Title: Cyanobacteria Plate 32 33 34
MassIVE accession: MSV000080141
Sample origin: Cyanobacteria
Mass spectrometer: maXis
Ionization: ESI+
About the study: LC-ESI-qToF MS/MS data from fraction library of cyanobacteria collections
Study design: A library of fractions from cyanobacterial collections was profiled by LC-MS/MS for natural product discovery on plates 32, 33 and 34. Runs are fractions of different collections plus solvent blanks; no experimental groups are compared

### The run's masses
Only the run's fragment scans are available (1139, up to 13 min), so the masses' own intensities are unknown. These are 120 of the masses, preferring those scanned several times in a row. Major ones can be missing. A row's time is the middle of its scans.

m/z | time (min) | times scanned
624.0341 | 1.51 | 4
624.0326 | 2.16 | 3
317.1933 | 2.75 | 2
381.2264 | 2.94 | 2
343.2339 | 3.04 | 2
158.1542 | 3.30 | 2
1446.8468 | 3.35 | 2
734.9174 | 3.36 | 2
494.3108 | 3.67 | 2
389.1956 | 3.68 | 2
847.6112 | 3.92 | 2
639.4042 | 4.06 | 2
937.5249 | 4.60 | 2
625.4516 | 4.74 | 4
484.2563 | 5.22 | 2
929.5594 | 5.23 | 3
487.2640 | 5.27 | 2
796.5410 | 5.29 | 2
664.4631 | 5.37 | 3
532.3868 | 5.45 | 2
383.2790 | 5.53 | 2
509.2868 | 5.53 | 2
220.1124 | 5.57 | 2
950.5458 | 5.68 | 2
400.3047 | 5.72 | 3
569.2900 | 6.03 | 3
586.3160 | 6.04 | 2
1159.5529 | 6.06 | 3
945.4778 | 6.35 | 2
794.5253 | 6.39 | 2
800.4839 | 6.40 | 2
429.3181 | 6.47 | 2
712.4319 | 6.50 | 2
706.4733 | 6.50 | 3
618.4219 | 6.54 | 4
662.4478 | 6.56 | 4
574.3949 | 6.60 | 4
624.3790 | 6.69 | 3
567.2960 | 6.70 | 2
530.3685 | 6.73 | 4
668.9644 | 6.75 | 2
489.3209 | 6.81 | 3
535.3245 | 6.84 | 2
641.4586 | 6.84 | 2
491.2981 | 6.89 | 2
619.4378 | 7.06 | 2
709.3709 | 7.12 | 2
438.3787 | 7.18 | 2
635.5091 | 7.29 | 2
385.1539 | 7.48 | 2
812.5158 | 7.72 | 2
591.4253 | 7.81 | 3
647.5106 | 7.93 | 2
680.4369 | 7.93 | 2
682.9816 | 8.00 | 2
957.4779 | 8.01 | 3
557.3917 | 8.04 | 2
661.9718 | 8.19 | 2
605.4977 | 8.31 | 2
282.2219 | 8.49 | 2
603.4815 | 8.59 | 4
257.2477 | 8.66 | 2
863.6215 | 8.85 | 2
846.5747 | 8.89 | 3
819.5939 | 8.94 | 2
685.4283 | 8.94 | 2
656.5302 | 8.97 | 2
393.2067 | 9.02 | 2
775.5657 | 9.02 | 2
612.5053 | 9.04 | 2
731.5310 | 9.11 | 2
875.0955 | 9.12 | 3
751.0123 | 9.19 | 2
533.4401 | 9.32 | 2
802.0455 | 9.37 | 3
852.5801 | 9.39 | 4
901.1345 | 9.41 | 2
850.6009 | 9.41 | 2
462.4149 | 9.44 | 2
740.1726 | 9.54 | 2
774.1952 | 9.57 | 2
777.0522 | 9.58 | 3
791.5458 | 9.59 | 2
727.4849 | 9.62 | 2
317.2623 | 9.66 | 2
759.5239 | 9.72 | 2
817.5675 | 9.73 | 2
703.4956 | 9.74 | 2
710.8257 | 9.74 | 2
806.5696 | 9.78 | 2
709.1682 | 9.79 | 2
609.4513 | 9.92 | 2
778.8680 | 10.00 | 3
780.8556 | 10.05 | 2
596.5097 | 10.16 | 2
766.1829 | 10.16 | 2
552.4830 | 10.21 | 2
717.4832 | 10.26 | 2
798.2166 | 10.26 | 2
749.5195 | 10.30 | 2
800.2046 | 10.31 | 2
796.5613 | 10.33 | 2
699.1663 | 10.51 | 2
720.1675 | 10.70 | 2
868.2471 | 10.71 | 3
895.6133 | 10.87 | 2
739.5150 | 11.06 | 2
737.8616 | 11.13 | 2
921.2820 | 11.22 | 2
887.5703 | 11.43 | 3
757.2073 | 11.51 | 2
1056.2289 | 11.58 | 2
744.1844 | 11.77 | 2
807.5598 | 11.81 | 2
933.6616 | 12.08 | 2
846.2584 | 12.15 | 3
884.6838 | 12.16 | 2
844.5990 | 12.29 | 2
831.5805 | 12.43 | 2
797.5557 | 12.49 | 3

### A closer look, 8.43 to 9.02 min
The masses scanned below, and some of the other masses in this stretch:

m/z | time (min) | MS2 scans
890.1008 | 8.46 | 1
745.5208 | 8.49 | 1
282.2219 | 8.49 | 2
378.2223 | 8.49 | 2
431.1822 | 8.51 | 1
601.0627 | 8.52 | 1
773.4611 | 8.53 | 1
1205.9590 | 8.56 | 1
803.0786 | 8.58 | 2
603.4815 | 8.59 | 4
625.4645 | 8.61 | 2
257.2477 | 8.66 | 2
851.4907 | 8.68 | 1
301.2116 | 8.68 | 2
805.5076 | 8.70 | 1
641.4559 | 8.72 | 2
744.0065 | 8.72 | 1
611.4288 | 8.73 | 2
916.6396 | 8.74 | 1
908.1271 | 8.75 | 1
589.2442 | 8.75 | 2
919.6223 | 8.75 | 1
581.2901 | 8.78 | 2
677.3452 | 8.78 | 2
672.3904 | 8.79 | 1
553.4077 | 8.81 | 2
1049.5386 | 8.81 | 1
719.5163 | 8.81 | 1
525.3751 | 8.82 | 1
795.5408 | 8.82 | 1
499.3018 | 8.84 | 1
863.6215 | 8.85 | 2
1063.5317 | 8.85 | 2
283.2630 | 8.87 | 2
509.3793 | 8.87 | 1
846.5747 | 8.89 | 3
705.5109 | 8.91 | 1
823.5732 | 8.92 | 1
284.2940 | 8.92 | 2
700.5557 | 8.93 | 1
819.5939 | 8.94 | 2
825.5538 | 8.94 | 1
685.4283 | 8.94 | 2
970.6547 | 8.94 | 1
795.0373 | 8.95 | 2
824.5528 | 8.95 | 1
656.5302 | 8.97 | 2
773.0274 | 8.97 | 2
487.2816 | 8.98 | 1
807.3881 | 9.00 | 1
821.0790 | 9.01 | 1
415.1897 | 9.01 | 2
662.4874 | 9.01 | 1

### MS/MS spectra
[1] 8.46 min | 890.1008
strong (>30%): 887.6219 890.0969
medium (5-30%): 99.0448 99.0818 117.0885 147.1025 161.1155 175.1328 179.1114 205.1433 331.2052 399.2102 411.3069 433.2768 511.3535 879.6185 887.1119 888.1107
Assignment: Tentative composition C25H40KN7O18P3S+.

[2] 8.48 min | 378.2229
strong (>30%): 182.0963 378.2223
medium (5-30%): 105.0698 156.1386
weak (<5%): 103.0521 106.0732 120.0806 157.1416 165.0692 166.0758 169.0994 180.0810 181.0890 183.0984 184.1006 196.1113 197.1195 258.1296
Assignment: Tentatively 4-(1-phenylethyl)-N-[4-(1-phenylethyl)phenyl]aniline, CC(c1ccccc1)c1ccc(Nc2ccc(C(C)c3ccccc3)cc2)cc1 (C28H27N, [M+H]+). Confidence 0.67. Class: Benzene and substituted derivatives.
Fragment ions: 105.0698: C8H9+; 182.0963: C13H12N+ (C15H16 lost); 196.1113: C14H14N+ (C14H14 lost); 378.2223: C28H28N+ precursor
Structure candidates for C28H27N [M+H]+, most likely first: 4-(1-phenylethyl)-N-[4-(1-phenylethyl)phenyl]aniline, CC(c1ccccc1)c1ccc(Nc2ccc(C(C)c3ccccc3)cc2)cc1, p=0.67; none of these, p=0.33

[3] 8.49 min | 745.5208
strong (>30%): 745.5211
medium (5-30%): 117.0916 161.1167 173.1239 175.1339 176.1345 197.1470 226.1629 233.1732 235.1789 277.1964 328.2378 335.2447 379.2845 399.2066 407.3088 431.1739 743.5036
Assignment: Small ions: 117.0916 C6H13O2+. No formula scored well. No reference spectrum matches.

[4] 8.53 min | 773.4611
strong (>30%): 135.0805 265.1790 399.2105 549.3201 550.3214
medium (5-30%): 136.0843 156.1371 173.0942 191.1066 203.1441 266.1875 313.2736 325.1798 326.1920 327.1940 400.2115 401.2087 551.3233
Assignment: No formula scored well. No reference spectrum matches.

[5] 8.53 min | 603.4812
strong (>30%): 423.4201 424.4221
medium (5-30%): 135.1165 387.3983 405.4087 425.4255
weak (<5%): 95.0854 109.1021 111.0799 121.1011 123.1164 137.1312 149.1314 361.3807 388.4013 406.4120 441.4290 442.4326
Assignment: Likely formula C34H66O8 ([M+H]+, ion C34H67O8+). Confidence 0.94.
Fragment ions: 95.0854: C7H11+; 109.1021: C8H13+; 135.1165: C10H15+; 405.4087: C28H53O+ (C6H14O7 lost); 423.4201: C28H55O2+ (C6H12O6 lost); 441.4290: C28H57O3+ (C6H10O5 lost)

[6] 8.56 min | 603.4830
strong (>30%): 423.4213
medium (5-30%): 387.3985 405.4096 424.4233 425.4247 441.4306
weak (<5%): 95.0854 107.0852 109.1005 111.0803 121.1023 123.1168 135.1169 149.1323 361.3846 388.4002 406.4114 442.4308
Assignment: Likely formula C34H66O8 ([M+H]+, ion C34H67O8+). Confidence 0.94. Class: Fatty Acyls.
Fragment ions: 109.1005: C8H13+; 405.4096: C28H53O+ (C6H14O7 lost); 423.4213: C28H55O2+ (C6H12O6 lost); 441.4306: C28H57O3+ (C6H10O5 lost)

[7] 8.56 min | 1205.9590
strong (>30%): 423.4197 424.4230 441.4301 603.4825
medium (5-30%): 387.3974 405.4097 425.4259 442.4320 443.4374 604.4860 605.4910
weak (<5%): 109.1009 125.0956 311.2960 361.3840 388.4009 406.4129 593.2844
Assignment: Comes out with scan 5, and together they fit one molecule, C34H66O8, as [M+H]+ there and [2M+H]+ here. So this ion is probably C68H133O16+.
Fragment ions: 387.3974: C28H51+; 405.4097: C28H53O+; 423.4197: C28H55O2+; 441.4301: C28H57O3+

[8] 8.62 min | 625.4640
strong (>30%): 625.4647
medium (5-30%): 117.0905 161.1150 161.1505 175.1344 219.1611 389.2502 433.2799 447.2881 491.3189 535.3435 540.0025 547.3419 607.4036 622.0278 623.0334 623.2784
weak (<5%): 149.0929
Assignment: Elutes with scan 5, and the two masses fit one molecule, C34H66O8, as [M+H]+ there and [M+Na]+ here. So this ion is probably C34H66NaO8+.

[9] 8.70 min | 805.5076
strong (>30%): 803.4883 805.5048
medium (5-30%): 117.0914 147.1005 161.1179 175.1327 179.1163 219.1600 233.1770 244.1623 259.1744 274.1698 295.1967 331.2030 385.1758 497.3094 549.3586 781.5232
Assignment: Small ions: 117.0914 C6H13O2+. No formula scored well. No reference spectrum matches.

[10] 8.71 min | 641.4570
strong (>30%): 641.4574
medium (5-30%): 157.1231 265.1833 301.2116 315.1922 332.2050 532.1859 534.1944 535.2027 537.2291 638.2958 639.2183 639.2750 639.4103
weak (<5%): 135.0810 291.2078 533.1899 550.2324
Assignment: Small ions: 157.1231 C9H17O2+, 135.0810 C9H11O+. No formula scored well. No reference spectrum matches.

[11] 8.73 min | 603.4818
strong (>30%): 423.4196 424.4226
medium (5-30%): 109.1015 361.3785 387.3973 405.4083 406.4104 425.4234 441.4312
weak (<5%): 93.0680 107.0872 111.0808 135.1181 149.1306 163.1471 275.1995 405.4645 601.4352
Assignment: Likely formula C34H66O8 ([M+H]+, ion C34H67O8+). Confidence 0.92. Class: Fatty Acyls.
Fragment ions: 109.1015: C8H13+; 163.1471: C12H19+; 405.4083: C28H53O+ (C6H14O7 lost); 423.4196: C28H55O2+ (C6H12O6 lost); 441.4312: C28H57O3+ (C6H10O5 lost)

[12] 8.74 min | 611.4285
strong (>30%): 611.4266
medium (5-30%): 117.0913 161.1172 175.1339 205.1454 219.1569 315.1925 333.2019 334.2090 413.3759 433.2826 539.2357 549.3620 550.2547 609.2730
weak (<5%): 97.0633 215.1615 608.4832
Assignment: Tentative composition C36H60NaO6+. This ion alone may not settle the call.

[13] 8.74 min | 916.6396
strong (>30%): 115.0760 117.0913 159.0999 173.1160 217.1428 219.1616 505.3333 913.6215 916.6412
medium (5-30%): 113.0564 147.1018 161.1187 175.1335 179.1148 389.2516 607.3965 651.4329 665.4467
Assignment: Small ions: 117.0913 C6H13O2+, 115.0760 C6H11O2+. No formula scored well. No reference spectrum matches.

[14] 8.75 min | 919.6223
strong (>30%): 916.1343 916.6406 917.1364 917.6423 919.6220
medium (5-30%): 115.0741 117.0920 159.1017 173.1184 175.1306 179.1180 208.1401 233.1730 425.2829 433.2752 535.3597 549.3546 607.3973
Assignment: Small ions: 117.0920 C6H13O2+. No formula scored well. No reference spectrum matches.

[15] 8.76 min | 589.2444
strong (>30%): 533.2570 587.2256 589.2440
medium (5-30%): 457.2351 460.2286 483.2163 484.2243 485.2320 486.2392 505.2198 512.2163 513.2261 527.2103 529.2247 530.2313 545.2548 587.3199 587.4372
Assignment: Likely formula C35H32N4O5 ([M+H]+, ion C35H33N4O5+). Confidence 0.90. Class: Tetrapyrroles and derivatives.
Fragment ions: 460.2286: C32H30NO2+ (C3H3N3O3 lost); 505.2198: C31H29N4O3+ (C4H4O2 lost); 512.2163: C30H30N3O5+ (C5H3N lost); 513.2261: C33H29N4O2+ (C2H4O3 lost); 527.2103: C33H27N4O3+ (C2H6O2 lost); 529.2247: C33H29N4O3+ (C2H4O2 lost); 533.2570: C33H33N4O3+ (C2O2 lost); 545.2548: C34H33N4O3+ (CO2 lost); 589.2440: C35H33N4O5+ precursor
Structure candidates for C35H32N4O5 [M+H]+, most likely first: C=Cc1c(C)c2cc3nc(c4c5[nH]c(cc6nc(cc1[nH]2)C(C)=C6CC)c(C)c5C(=O)C4C(=O)OC)C(C=CC(=O)O)=C3C, p=0.39; none of these, p=0.61

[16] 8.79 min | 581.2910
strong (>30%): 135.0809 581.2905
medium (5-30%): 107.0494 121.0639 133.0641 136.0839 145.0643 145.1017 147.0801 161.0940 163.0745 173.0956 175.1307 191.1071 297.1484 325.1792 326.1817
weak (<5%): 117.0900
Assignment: Small ions: 145.1017 C11H13+, 135.0809 C9H11O+. No formula scored well. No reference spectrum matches.

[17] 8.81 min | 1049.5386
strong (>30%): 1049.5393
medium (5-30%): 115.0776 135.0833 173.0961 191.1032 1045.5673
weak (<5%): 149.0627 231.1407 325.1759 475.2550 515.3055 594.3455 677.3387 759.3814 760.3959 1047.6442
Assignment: Tentative composition C63H78NaO12+. This ion alone may not settle the call. Confidence 0.73.
Fragment ions: 173.0961: C12H13O+; 191.1032: C10H16NaO2+; 325.1759: C19H26NaO3+; 475.2550: C23H39O10+; 515.3055: C23H47O12+; 677.3387: C48H46NaO2+; 759.3814: C46H56NaO8+; 1049.5393: C63H78NaO12+ precursor

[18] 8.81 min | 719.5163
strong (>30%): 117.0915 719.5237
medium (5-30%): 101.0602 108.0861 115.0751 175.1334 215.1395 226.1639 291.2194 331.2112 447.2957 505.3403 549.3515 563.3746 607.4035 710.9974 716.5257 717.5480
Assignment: Small ions: 117.0915 C6H13O2+, 101.0602 C5H9O2+. No formula scored well. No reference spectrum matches.

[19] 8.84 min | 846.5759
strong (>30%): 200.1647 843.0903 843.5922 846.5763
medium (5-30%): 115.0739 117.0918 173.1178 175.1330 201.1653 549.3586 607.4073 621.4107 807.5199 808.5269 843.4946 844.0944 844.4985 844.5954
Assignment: Small ions: 117.0918 C6H13O2+. No formula scored well. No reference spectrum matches.

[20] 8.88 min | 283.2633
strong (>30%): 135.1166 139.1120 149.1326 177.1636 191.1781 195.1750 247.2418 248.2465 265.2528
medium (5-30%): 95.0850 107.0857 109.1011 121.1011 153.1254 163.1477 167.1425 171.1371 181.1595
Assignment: Likely formula C18H34O2 ([M+H]+, ion C18H35O2+). Confidence 0.81.
Fragment ions: 95.0850: C7H11+ (C11H24O2 lost); 107.0857: C8H11+; 109.1011: C8H13+ (C10H22O2 lost); 121.1011: C9H13+; 135.1166: C10H15+; 139.1120: C9H15O+ (C9H20O lost); 149.1326: C11H17+; 167.1425: C11H19O+ (C7H16O lost); 171.1371: C10H19O2+ (C8H16 lost); 181.1595: C12H21O+ (C6H14O lost); 195.1750: C13H23O+ (C5H12O lost); 247.2418: C18H31+ (2 H2O lost); 265.2528: C18H33O+ (H2O lost)

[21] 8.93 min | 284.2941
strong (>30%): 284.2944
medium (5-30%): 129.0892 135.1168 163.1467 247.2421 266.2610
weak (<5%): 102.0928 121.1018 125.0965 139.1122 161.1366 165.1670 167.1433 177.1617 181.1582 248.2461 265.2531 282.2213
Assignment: Composition C18H38NO+; not identified further. A better scan would help confirm this.

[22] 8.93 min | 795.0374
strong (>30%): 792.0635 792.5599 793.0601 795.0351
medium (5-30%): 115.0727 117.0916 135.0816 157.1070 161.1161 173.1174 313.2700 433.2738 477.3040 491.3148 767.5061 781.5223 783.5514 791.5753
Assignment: Small ions: 117.0916 C6H13O2+. No formula scored well. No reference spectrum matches.

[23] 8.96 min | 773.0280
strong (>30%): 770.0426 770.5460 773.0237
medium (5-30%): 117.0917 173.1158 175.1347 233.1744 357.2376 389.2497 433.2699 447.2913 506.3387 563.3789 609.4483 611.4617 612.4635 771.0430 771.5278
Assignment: Small ions: 117.0917 C6H13O2+. No formula scored well. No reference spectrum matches.

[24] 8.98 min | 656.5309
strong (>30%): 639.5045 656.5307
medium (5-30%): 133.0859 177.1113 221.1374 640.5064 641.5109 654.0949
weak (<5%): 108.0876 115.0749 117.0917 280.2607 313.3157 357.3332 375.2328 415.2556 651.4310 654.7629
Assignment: Tentatively CCCCCCCCCCCCCCCCOCCOCCOCCOCCOCCOCCOCCOCCOCCO or a related isomer (C34H70O10, [M+NH4]+). Confidence 0.51. Class: Organooxygen compounds. A better scan would help confirm this.
Fragment ions: 115.0749: C6H11O2+; 117.0917: C6H13O2+; 415.2556: C18H39O10+; 639.5045: C34H71O10+ (NH3 lost); 656.5307: C34H74NO10+ precursor
Structure candidates for C34H70O10 [M+NH4]+, most likely first: CCCCCCCCCCCCCCCCOCCOCCOCCOCCOCCOCCOCCOCCOCCO, p=0.39; none of these, p=0.61

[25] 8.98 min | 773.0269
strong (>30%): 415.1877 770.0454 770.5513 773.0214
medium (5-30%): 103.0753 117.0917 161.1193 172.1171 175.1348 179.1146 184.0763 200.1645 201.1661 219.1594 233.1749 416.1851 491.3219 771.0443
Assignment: Small ions: 117.0917 C6H13O2+. No formula scored well. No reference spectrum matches.

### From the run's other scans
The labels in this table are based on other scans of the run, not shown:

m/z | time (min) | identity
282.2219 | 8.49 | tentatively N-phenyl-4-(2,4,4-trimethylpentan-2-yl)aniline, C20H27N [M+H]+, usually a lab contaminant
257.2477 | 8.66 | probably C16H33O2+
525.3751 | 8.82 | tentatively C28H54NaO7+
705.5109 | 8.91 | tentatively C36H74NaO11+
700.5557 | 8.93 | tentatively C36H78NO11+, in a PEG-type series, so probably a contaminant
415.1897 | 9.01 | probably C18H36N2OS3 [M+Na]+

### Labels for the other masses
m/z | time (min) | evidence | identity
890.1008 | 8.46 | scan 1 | tentatively C25H40KN7O18P3S+
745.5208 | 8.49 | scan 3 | unlabelled
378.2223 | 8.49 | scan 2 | tentatively 4-(1-phenylethyl)-N-[4-(1-phenylethyl)phenyl]aniline, C28H27N [M+H]+, usually a lab contaminant
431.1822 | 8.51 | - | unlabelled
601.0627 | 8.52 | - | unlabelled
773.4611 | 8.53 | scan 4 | unlabelled
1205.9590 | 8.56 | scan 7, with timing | probably [2M+H]+ of the molecule that gives 603.4815 (C34H66O8)
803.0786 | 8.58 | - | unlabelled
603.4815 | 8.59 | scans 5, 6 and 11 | probably C34H66O8 [M+H]+
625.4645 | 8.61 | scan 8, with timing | probably [M+Na]+ of the molecule that gives 603.4815 (C34H66O8)
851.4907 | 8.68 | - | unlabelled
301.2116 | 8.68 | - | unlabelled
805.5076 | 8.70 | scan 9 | unlabelled
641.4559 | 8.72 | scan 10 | unlabelled
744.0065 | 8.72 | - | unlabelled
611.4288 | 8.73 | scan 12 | tentatively C36H60NaO6+
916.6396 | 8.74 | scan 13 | unlabelled
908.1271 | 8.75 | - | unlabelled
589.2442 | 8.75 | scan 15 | probably C35H32N4O5 [M+H]+
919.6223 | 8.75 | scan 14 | unlabelled
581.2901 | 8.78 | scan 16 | unlabelled
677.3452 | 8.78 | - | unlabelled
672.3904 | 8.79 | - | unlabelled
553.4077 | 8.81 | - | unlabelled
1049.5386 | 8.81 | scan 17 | tentatively C63H78NaO12+
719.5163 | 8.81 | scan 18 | unlabelled
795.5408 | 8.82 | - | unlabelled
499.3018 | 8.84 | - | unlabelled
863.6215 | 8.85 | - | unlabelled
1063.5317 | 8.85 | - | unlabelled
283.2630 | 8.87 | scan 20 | probably C18H34O2 [M+H]+
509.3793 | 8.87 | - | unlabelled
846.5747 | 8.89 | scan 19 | unlabelled
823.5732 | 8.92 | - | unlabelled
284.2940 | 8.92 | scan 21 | probably C18H38NO+
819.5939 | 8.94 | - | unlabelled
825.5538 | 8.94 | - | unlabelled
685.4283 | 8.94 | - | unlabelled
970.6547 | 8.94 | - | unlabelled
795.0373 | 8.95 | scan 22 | unlabelled
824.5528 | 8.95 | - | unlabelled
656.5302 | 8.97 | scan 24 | tentatively CCCCCCCCCCCCCCCCOCCOCCOCCOCCOCCOCCOCCOCCOCCO or an isomer, C34H70O10 [M+NH4]+, usually a lab contaminant
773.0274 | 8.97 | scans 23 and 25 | unlabelled
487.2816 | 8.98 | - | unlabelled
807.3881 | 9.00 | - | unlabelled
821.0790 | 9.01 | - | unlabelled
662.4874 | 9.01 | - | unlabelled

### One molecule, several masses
- At 8.59 min, 3 masses probably come from one molecule, C34H66O8: 603.4815 [M+H]+, 625.4645 [M+Na]+ and 1205.9590 [2M+H]+.